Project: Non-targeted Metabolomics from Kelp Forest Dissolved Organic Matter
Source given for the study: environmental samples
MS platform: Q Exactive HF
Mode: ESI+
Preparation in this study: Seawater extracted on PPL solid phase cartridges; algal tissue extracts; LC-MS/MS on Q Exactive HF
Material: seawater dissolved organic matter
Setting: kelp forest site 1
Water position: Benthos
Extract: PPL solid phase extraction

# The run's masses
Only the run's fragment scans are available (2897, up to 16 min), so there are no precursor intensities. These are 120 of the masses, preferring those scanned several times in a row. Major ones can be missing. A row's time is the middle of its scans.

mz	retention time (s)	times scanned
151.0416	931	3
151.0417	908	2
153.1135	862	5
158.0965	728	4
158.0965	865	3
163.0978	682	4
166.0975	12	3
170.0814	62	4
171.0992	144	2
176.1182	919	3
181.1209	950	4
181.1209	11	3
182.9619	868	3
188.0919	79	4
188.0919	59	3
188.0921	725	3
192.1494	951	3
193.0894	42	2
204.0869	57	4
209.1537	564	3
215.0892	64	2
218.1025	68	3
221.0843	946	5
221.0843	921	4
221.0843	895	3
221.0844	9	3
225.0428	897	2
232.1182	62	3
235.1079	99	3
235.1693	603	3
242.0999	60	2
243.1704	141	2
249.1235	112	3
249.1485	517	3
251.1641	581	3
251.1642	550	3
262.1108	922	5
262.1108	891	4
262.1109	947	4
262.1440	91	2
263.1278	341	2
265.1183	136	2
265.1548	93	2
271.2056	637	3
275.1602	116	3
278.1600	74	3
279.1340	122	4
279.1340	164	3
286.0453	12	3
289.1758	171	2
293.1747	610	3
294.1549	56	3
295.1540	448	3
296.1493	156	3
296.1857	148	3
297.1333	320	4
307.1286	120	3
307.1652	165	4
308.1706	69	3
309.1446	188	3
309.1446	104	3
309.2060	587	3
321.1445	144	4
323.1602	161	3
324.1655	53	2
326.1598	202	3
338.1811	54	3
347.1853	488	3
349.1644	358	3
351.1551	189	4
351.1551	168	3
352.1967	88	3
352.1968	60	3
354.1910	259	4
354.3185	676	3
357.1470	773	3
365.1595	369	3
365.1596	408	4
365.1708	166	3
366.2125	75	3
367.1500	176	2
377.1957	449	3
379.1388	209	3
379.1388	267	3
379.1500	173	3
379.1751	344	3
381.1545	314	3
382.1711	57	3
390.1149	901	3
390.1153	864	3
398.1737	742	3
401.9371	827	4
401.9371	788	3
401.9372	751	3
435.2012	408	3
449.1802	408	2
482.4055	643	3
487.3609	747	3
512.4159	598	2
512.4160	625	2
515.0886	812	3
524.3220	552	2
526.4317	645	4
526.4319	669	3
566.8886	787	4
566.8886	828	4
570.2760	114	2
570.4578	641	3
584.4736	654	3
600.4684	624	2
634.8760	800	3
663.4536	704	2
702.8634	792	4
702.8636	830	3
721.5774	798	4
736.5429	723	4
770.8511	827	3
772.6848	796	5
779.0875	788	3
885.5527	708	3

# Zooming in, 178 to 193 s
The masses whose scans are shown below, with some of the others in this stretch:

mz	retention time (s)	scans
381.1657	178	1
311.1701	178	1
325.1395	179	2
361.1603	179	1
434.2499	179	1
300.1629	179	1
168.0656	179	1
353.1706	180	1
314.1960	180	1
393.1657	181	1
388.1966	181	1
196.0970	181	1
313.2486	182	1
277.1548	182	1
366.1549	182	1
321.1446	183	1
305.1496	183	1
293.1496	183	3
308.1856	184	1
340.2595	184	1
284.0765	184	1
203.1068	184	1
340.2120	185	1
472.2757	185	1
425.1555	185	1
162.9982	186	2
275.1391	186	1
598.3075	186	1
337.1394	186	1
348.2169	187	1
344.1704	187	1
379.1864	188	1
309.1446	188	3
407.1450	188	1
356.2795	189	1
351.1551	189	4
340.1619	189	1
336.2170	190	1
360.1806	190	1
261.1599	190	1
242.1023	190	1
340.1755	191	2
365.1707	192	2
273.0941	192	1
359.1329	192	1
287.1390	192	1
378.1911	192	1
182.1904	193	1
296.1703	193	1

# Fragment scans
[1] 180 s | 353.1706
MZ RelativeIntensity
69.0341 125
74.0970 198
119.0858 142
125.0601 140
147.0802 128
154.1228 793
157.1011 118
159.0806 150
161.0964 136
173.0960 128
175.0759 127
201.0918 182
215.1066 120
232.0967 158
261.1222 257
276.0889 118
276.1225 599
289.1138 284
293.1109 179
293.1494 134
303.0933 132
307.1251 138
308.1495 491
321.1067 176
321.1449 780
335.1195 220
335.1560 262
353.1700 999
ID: Tentative composition C17H25N2O6+. Estimated probability 0.79.
Peaks: 69.0341 C4H5O+ | 74.0970 C4H12N+ | 119.0858 C9H11+ | 125.0601 C7H9O2+ | 147.0802 C10H11O+ | 154.1228 C9H16NO+ (loss of C8H9NO5) | 157.1011 C12H13+ (loss of C5H12N2O6) | 159.0806 C11H11O+ (loss of C6H14N2O5) | 161.0964 C11H13O+ (loss of C6H12N2O5) | 173.0960 C12H13O+ (loss of C5H12N2O5) | 175.0759 C11H11O2+ (loss of C6H14N2O4) | 201.0918 C13H13O2+ (loss of C4H12N2O4) | 215.1066 C14H15O2+ (loss of C3H10N2O4) | 232.0967 C13H14NO3+ (loss of C4H11NO3) | 293.1494 C15H21N2O4+ (loss of C2H4O2) | 308.1495 C16H22NO5+ (loss of CH3NO) | 321.1449 C16H21N2O5+ (loss of CH4O) | 353.1700 precursor

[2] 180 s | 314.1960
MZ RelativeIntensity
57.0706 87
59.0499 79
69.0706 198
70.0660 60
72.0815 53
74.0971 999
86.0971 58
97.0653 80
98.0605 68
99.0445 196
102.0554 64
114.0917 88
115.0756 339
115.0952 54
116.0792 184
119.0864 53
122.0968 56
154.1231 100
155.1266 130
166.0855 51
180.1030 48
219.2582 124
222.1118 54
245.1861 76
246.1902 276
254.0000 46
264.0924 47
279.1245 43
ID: Tentative composition C16H28NO5+. Estimated probability 0.54.
Peaks: 57.0706 C4H9+ | 59.0499 C3H7O+ | 69.0706 C5H9+ | 70.0660 C4H8N+ | 72.0815 C4H10N+ | 74.0971 C4H12N+ | 86.0971 C5H12N+ | 97.0653 C6H9O+ | 98.0605 C5H8NO+ | 99.0445 C5H7O2+ | 102.0554 C4H8NO2+ | 114.0917 C6H12NO+ | 115.0756 C6H11O2+ (loss of C10H17NO3) | 119.0864 C9H11+ (loss of C7H17NO5) | 122.0968 C8H12N+ (loss of C8H16O5) | 154.1231 C9H16NO+ (loss of C7H12O4) | 180.1030 C10H14NO2+ (loss of C6H14O3)

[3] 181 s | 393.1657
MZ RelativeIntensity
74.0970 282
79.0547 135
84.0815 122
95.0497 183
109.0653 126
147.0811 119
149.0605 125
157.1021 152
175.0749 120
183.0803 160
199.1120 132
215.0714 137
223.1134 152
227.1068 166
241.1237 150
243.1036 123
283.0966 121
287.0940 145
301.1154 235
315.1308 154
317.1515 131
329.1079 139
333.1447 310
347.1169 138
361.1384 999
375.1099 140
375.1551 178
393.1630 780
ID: Tentative composition C19H25N2O7+. Estimated probability 0.57.
Peaks: 74.0970 C4H12N+ | 79.0547 C6H7+ | 84.0815 C5H10N+ | 95.0497 C6H7O+ | 109.0653 C7H9O+ | 147.0811 C10H11O+ | 149.0605 C9H9O2+ | 157.1021 C12H13+ | 175.0749 C11H11O2+ | 183.0803 C13H11O+ | 199.1120 C14H15O+ (loss of C5H10N2O6) | 215.0714 C13H11O3+ (loss of C6H14N2O4) | 227.1068 C15H15O2+ (loss of C4H10N2O5) | 241.1237 C16H17O2+ (loss of C3H8N2O5) | 283.0966 C17H15O4+ | 301.1154 C13H19NO7+• | 333.1447 C17H21N2O5+ (loss of C2H4O2) | 375.1551 C19H23N2O6+ (loss of H2O) | 393.1630 precursor

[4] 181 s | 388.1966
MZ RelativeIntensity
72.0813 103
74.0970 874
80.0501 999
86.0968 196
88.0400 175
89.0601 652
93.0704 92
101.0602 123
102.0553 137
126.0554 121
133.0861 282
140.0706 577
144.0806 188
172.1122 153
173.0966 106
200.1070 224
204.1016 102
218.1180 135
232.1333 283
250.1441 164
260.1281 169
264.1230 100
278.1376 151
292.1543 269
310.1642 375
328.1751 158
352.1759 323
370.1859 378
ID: Tentative composition C18H30NO8+. Estimated probability 0.78.
Peaks: 72.0813 C4H10N+ | 74.0970 C4H12N+ | 80.0501 C5H6N+ | 86.0968 C5H12N+ | 88.0400 C3H6NO2+ | 89.0601 C4H9O2+ | 93.0704 C7H9+ | 101.0602 C5H9O2+ | 102.0553 C4H8NO2+ | 126.0554 C6H8NO2+ | 133.0861 C6H13O3+ | 140.0706 C7H10NO2+ | 144.0806 C10H10N+ | 172.1122 C12H14N+ | 173.0966 C12H13O+ | 200.1070 C13H14NO+ | 204.1016 C12H14NO2+ | 250.1441 C14H20NO3+ (loss of C4H10O5) | 260.1281 C15H18NO3+ | 292.1543 C16H22NO4+ | 352.1759 C18H26NO6+ (loss of 2 H2O) | 370.1859 C18H28NO7+ (loss of H2O)

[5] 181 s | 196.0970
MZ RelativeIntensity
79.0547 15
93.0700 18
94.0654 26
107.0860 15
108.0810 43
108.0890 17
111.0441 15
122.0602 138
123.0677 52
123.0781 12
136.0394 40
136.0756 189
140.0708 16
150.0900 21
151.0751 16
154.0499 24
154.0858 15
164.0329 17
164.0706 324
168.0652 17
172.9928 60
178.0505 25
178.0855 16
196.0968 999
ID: The ion is C10H14NO3+. Estimated probability 1.00.
Peaks: 79.0547 C6H7+ (loss of C4H7NO3) | 93.0700 C7H9+ (loss of C3H5NO3) | 94.0654 C6H8N+ (loss of C4H6O3) | 107.0860 C8H11+ (loss of C2H3NO3) | 108.0810 C7H10N+ (loss of C3H4O3) | 111.0441 C6H7O2+ (loss of C4H7NO) | 122.0602 C7H8NO+ (loss of C3H6O2) | 123.0677 C7H9NO+• | 136.0394 C7H6NO2+ (loss of C3H8O) | 136.0756 C8H10NO+ (loss of C2H4O2) | 140.0708 C7H10NO2+ (loss of C3H4O) | 151.0751 C9H11O2+ (loss of CH3NO) | 154.0499 C7H8NO3+ (loss of C3H6) | 154.0858 C8H12NO2+ (loss of C2H2O) | 164.0706 C9H10NO2+ (loss of CH4O) | 168.0652 C8H10NO3+ (loss of C2H4) | 196.0968 precursor

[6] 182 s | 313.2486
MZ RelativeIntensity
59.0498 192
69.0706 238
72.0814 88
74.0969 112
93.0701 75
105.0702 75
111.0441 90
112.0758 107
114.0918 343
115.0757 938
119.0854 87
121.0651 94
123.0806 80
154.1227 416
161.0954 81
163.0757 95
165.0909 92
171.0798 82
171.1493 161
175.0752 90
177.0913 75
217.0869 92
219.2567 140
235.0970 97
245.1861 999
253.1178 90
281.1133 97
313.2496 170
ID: Neutral losses: C5H8 to 245.1861. Ranked ion formulas (unconfirmed): C17H33N2O3+ 0.69. Top candidate: [M+H]+ of C17H32N2O3. If C17H33N2O3+: assigned ions: 245.1861 C12H25N2O3+, 171.1493 C9H19N2O+, 165.0909 C10H13O2+, 163.0757 C10H11O2+, 154.1227 C9H16NO+, 123.0806 C8H11O+, 121.0651 C8H9O+, 119.0854 C9H11+, 115.0757 C6H11O2+, 114.0918 C6H12NO+, 112.0758 C6H10NO+, 111.0441 C6H7O2+, 105.0702 C8H9+, 93.0701 C7H9+, 74.0969 C4H12N+, 72.0814 C4H10N+, 69.0706 C5H9+, 59.0498 C3H7O+. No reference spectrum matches.

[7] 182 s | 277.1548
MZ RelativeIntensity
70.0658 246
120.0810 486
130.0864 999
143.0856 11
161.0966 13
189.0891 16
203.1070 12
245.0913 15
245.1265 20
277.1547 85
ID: C15H21N2O3+; most likely C15H20N2O3 as [M+H]+. No structure assigned. Estimated probability 0.99. Class: Carboxylic acids and derivatives.
Possible structures for C15H20N2O3 [M+H]+ (probability): COC(=O)C1CCCN1C(=O)C(N)Cc1ccccc1 (in silico) (14%) | other (86%)
Peaks: 70.0658 C4H8N+ | 120.0810 C8H10N+ (loss of C7H11NO3) | 130.0864 C6H12NO2+ (loss of C9H9NO) | 277.1547 precursor

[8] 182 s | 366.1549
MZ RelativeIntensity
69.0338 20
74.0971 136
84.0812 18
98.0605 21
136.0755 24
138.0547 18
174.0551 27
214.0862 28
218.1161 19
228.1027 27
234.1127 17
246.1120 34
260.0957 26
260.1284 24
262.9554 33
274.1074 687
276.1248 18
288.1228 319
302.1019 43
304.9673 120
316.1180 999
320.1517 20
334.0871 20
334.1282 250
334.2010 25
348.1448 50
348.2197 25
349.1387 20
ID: C18H24NO7+; most likely C18H23NO7 as [M+H]+. No structure assigned. Estimated probability 0.85.
Peaks: 74.0971 C4H12N+ | 274.1074 C15H16NO4+ (loss of C3H8O3) | 288.1228 C16H18NO4+ (loss of C2H6O3) | 316.1180 C17H18NO5+ | 334.1282 C17H20NO6+ (loss of CH4O) | 348.1448 C18H22NO6+ (loss of H2O)

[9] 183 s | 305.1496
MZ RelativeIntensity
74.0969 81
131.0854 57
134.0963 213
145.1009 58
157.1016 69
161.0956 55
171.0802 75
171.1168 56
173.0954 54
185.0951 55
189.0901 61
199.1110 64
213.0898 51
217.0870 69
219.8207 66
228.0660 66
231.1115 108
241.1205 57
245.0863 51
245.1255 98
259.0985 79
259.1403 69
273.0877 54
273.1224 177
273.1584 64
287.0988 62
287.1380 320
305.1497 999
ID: Tentative composition C16H21N2O4+.

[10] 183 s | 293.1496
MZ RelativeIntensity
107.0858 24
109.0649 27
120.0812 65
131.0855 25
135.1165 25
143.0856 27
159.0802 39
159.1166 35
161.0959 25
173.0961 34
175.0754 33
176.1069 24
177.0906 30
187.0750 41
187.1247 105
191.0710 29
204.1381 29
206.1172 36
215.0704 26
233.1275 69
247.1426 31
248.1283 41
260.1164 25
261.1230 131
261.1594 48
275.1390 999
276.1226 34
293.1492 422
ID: The ion is C15H21N2O4+. Estimated probability 0.98.
Possible structures for C15H20N2O4 [M+H]+ (probability): Epiderstatin, CC1CC(C)C(O)=NC1=CC(=O)CC1CC(=O)N=C(O)C1 (30%) | Fusarochromanone, CC1(C)CC(=O)c2c(ccc(C(=O)CC(N)CO)c2N)O1 (13%) | Bripiodionen, CC(C)C1OC(=C2C(=O)C(CC(N)=O)N=C2O)C=CC1C (8%) | CC1(C)CC2C(=O)NC(=O)C2CCC2C(=O)NC(=O)C2C1 (3%) | other (46%)
Peaks: 120.0812 C8H10N+ (loss of C7H11NO4) | 187.0750 C12H11O2+ (loss of C3H10N2O2) | 248.1283 C14H18NO3+ (loss of CH3NO) | 261.1230 C14H17N2O3+ (loss of CH4O) | 275.1390 C15H19N2O3+ (loss of H2O) | 293.1492 precursor

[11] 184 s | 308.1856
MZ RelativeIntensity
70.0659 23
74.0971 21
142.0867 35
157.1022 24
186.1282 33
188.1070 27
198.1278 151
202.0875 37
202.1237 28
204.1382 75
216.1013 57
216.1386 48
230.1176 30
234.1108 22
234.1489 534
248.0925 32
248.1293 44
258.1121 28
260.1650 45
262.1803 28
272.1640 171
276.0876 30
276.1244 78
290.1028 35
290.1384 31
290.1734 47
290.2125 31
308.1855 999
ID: The ion is C17H26NO4+. Estimated probability 1.00.
Peaks: 70.0659 C4H8N+ | 142.0867 C7H12NO2+ (loss of C10H14O2) | 157.1022 C12H13+ (loss of C5H13NO4) | 186.1282 C13H16N+ (loss of C4H10O4) | 188.1070 C12H14NO+ (loss of C5H12O3) | 198.1278 C14H16N+ | 202.1237 C13H16NO+ (loss of C4H10O3) | 204.1382 C13H18NO+ (loss of C4H8O3) | 216.1386 C14H18NO+ (loss of C3H8O3) | 230.1176 C14H16NO2+ | 234.1489 C14H20NO2+ (loss of C3H6O2) | 248.1293 C14H18NO3+ (loss of C3H8O) | 260.1650 C16H22NO2+ (loss of CH4O2) | 262.1803 C16H24NO2+ (loss of CH2O2) | 308.1855 precursor

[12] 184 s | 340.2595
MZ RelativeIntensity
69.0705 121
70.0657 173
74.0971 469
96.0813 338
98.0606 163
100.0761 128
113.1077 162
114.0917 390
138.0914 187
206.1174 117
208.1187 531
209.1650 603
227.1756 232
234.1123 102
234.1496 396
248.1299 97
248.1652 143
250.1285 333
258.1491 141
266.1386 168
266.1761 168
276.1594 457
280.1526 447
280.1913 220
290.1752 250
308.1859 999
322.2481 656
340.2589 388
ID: Tentative composition C18H34N3O3+.

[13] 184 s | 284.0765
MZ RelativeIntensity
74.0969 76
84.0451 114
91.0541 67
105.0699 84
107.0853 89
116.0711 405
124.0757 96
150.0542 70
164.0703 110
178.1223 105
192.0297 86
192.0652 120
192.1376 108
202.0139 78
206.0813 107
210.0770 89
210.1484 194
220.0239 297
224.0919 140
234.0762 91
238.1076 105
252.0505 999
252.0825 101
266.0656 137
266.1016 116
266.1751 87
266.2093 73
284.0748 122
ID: Tentative composition C12H14NO7+. Estimated probability 0.81.
Peaks: 84.0451 C4H6NO+ | 91.0541 C7H7+ (loss of C5H7NO7) | 105.0699 C8H9+ (loss of C4H5NO7) | 107.0853 C8H11+ (loss of C4H3NO7) | 116.0711 C5H10NO2+ (loss of C7H4O5) | 124.0757 C7H10NO+ (loss of C5H4O6) | 164.0703 C9H10NO2+ (loss of C3H4O5) | 192.0297 C9H6NO4+ (loss of C3H8O3) | 192.0652 C10H10NO3+ (loss of C2H4O4) | 206.0813 C11H12NO3+ (loss of CH2O4) | 210.0770 C10H12NO4+ (loss of C2H2O3) | 220.0239 C10H6NO5+ | 252.0505 C11H10NO6+ (loss of CH4O) | 266.0656 C12H12NO6+ (loss of H2O) | 284.0748 precursor

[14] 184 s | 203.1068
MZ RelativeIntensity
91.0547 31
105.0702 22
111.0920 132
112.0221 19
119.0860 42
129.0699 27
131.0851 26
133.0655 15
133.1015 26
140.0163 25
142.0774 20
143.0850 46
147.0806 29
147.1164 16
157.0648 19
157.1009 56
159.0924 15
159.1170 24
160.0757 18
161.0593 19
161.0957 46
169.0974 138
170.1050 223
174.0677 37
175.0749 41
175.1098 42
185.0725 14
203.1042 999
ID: Neutral losses: C2H4 to 175.0749, C2H2O to 161.0957, CH2O2 to 157.1009, C2H4O2 to 143.0850. By mass alone: 160.0757 C10H10NO+, 159.1170 C12H15+, 159.0924 C10H11N2+, 157.0648 C11H9O+, 133.1015 C10H13+, 129.0699 C10H9+, 119.0860 C9H11+, 111.0920 C6H11N2+, 105.0702 C8H9+, 91.0547 C7H7+. Formula: undetermined. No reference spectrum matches.

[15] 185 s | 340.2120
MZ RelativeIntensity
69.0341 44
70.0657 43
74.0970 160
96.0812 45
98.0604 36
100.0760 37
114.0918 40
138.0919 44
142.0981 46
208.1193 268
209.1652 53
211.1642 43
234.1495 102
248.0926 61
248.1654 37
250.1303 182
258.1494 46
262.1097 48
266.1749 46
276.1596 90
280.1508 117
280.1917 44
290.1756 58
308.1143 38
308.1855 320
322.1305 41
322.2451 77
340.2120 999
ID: C18H30NO5+; most likely C18H29NO5 as [M+H]+. No structure assigned. Estimated probability 0.79.
Peaks: 69.0341 C4H5O+ | 70.0657 C4H8N+ | 74.0970 C4H12N+ | 96.0812 C6H10N+ | 98.0604 C5H8NO+ | 100.0760 C5H10NO+ | 114.0918 C6H12NO+ | 138.0919 C8H12NO+ | 208.1193 C8H18NO5+ (loss of C10H12) | 234.1495 C14H20NO2+ (loss of C4H10O3) | 248.1654 C15H22NO2+ (loss of C3H8O3) | 258.1494 C16H20NO2+ | 266.1749 C15H24NO3+ (loss of C3H6O2) | 276.1596 C16H22NO3+ | 280.1917 C16H26NO3+ (loss of C2H4O2) | 290.1756 C17H24NO3+ | 308.1855 C17H26NO4+ (loss of CH4O) | 340.2120 precursor

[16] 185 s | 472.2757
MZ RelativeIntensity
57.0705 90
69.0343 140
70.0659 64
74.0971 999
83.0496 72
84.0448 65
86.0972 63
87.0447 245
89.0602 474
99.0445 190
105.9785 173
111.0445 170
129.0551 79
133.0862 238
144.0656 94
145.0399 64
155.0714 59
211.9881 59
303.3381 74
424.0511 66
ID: The ion is C20H42NO11+. Estimated probability 0.97.
Peaks: 57.0705 C4H9+ | 69.0343 C4H5O+ | 83.0496 C5H7O+ | 87.0447 C4H7O2+ | 89.0602 C4H9O2+ | 99.0445 C5H7O2+ | 111.0445 C6H7O2+ | 129.0551 C6H9O3+ | 133.0862 C6H13O3+ | 155.0714 C8H11O3+

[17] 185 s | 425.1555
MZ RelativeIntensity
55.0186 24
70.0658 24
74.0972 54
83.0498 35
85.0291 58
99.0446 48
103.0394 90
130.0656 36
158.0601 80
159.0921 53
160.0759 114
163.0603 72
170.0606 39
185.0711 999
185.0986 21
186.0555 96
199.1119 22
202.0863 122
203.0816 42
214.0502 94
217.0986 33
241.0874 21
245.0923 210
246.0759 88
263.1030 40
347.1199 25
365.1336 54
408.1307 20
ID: Tentative composition C19H25N2O9+. Estimated probability 0.72.
Peaks: 74.0972 C4H12N+ | 85.0291 C4H5O2+ | 99.0446 C5H7O2+ | 103.0394 C4H7O3+ | 158.0601 C10H8NO+ | 159.0921 C10H11N2+ | 160.0759 C10H10NO+ | 163.0603 C6H11O5+ | 185.0711 C11H9N2O+ | 186.0555 C11H8NO2+ | 202.0863 C12H12NO2+ | 203.0816 C11H11N2O2+ | 214.0502 C12H8NO3+ | 245.0923 C13H13N2O3+ (loss of C6H12O6) | 246.0759 C13H12NO4+ (loss of C6H13NO5)

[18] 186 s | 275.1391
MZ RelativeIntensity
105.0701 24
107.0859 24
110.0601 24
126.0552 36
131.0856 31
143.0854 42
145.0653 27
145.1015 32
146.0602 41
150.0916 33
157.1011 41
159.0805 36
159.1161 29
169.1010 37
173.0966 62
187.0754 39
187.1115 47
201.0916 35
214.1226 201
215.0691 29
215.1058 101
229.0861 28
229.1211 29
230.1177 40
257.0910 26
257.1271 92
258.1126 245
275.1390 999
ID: The ion is C15H19N2O3+. Estimated probability 0.97.
Peaks: 105.0701 C8H9+ (loss of C7H10N2O3) | 107.0859 C8H11+ (loss of C7H8N2O3) | 110.0601 C6H8NO+ (loss of C9H11NO2) | 126.0552 C6H8NO2+ (loss of C9H11NO) | 131.0856 C10H11+ (loss of C5H8N2O3) | 143.0854 C11H11+ (loss of C4H8N2O3) | 145.0653 C10H9O+ (loss of C5H10N2O2) | 145.1015 C11H13+ (loss of C4H6N2O3) | 146.0602 C9H8NO+ (loss of C6H11NO2) | 150.0916 C9H12NO+ (loss of C6H7NO2) | 157.1011 C12H13+ (loss of C3H6N2O3) | 159.0805 C11H11O+ (loss of C4H8N2O2) | 169.1010 C13H13+ (loss of C2H6N2O3) | 173.0966 C12H13O+ (loss of C3H6N2O2) | 187.0754 C12H11O2+ (loss of C3H8N2O) | 187.1115 C13H15O+ (loss of C2H4N2O2) | 201.0916 C13H13O2+ (loss of C2H6N2O) | 214.1226 C14H16NO+ (loss of CH3NO2) | 229.0861 C14H13O3+ (loss of CH6N2) | 230.1177 C14H16NO2+ (loss of CH3NO) | 258.1126 C15H16NO3+ (loss of NH3) | 275.1390 precursor

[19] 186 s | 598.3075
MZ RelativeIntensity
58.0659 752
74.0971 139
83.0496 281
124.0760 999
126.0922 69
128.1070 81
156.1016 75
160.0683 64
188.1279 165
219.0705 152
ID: By mass alone: 128.1070 C7H14NO+, 124.0760 C7H10NO+, 83.0496 C5H7O+. Formula: undetermined. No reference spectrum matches.

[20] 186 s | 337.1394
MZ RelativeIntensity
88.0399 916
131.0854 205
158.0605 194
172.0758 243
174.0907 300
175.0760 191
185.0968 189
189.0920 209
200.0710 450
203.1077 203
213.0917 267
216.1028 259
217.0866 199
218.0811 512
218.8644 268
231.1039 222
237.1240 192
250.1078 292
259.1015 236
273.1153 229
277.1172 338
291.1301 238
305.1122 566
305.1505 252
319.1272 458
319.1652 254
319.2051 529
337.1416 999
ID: Reads as metal adduct ion. Estimated probability 0.57.

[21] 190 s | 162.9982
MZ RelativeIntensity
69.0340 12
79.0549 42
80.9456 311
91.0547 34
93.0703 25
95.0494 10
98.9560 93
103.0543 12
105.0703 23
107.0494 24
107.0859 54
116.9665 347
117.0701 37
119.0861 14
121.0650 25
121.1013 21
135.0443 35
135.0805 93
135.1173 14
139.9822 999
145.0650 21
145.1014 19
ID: Reads as inorganic or metal-containing ion. A better scan would help confirm this. Estimated probability 0.78.

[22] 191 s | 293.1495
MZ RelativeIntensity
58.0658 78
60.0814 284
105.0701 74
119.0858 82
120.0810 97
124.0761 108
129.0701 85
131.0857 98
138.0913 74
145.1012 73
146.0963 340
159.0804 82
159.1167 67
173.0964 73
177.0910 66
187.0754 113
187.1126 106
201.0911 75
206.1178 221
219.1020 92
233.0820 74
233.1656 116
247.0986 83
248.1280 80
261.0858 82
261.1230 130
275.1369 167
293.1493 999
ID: Tentative composition C15H21N2O4+. Estimated probability 0.80.
Peaks: 58.0658 C3H8N+ | 60.0814 C3H10N+ | 105.0701 C8H9+ (loss of C7H12N2O4) | 119.0858 C9H11+ (loss of C6H10N2O4) | 120.0810 C8H10N+ (loss of C7H11NO4) | 124.0761 C7H10NO+ (loss of C8H11NO3) | 129.0701 C10H9+ (loss of C5H12N2O4) | 131.0857 C10H11+ (loss of C5H10N2O4) | 138.0913 C8H12NO+ (loss of C7H9NO3) | 145.1012 C11H13+ (loss of C4H8N2O4) | 146.0963 C10H12N+ (loss of C5H9NO4) | 159.0804 C11H11O+ (loss of C4H10N2O3) | 159.1167 C12H15+ (loss of C3H6N2O4) | 173.0964 C12H13O+ (loss of C3H8N2O3) | 177.0910 C11H13O2+ (loss of C4H8N2O2) | 187.0754 C12H11O2+ (loss of C3H10N2O2) | 187.1126 C13H15O+ (loss of C2H6N2O3) | 201.0911 C13H13O2+ (loss of C2H8N2O2) | 206.1178 C12H16NO2+ (loss of C3H5NO2) | 219.1020 C13H15O3+ (loss of C2H6N2O) | 233.0820 C13H13O4+ (loss of C2H8N2) | 248.1280 C14H18NO3+ (loss of CH3NO) | 261.1230 C14H17N2O3+ (loss of CH4O) | 293.1493 precursor

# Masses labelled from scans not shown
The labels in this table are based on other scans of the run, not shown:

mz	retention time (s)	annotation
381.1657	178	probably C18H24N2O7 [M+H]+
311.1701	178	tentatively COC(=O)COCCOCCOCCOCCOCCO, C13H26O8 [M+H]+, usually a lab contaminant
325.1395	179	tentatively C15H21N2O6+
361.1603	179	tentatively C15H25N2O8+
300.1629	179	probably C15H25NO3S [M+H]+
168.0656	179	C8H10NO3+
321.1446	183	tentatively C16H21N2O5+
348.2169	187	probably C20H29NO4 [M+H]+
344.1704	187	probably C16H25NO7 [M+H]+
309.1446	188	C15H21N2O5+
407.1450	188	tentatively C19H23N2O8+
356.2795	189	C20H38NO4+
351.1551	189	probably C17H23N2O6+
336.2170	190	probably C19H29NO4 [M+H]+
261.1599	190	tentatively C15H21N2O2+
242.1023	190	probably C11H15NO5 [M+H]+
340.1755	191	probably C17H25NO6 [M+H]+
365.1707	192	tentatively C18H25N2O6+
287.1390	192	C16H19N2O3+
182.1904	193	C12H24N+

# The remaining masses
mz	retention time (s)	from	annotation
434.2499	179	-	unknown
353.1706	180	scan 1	tentatively C17H25N2O6+
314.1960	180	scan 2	tentatively C16H28NO5+
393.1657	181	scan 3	tentatively C19H25N2O7+
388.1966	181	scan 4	tentatively C18H30NO8+
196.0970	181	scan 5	C10H14NO3+
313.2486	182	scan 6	unknown
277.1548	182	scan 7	probably C15H20N2O3 [M+H]+
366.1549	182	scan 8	probably C18H23NO7 [M+H]+
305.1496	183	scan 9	tentatively C16H21N2O4+
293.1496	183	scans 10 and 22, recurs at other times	C15H21N2O4+ (perhaps background, or a peak's tail)
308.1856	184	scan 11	C17H26NO4+
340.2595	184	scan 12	tentatively C18H34N3O3+
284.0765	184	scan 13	tentatively C12H14NO7+
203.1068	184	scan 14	unknown
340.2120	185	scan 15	probably C18H29NO5 [M+H]+
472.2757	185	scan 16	C20H42NO11+
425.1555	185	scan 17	tentatively C19H25N2O9+
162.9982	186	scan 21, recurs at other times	probably an inorganic or metal-containing ion (perhaps background, or a peak's tail)
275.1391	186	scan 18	C15H19N2O3+
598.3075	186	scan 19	unknown
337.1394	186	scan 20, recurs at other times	probably a metal adduct ion (perhaps background, or a peak's tail)
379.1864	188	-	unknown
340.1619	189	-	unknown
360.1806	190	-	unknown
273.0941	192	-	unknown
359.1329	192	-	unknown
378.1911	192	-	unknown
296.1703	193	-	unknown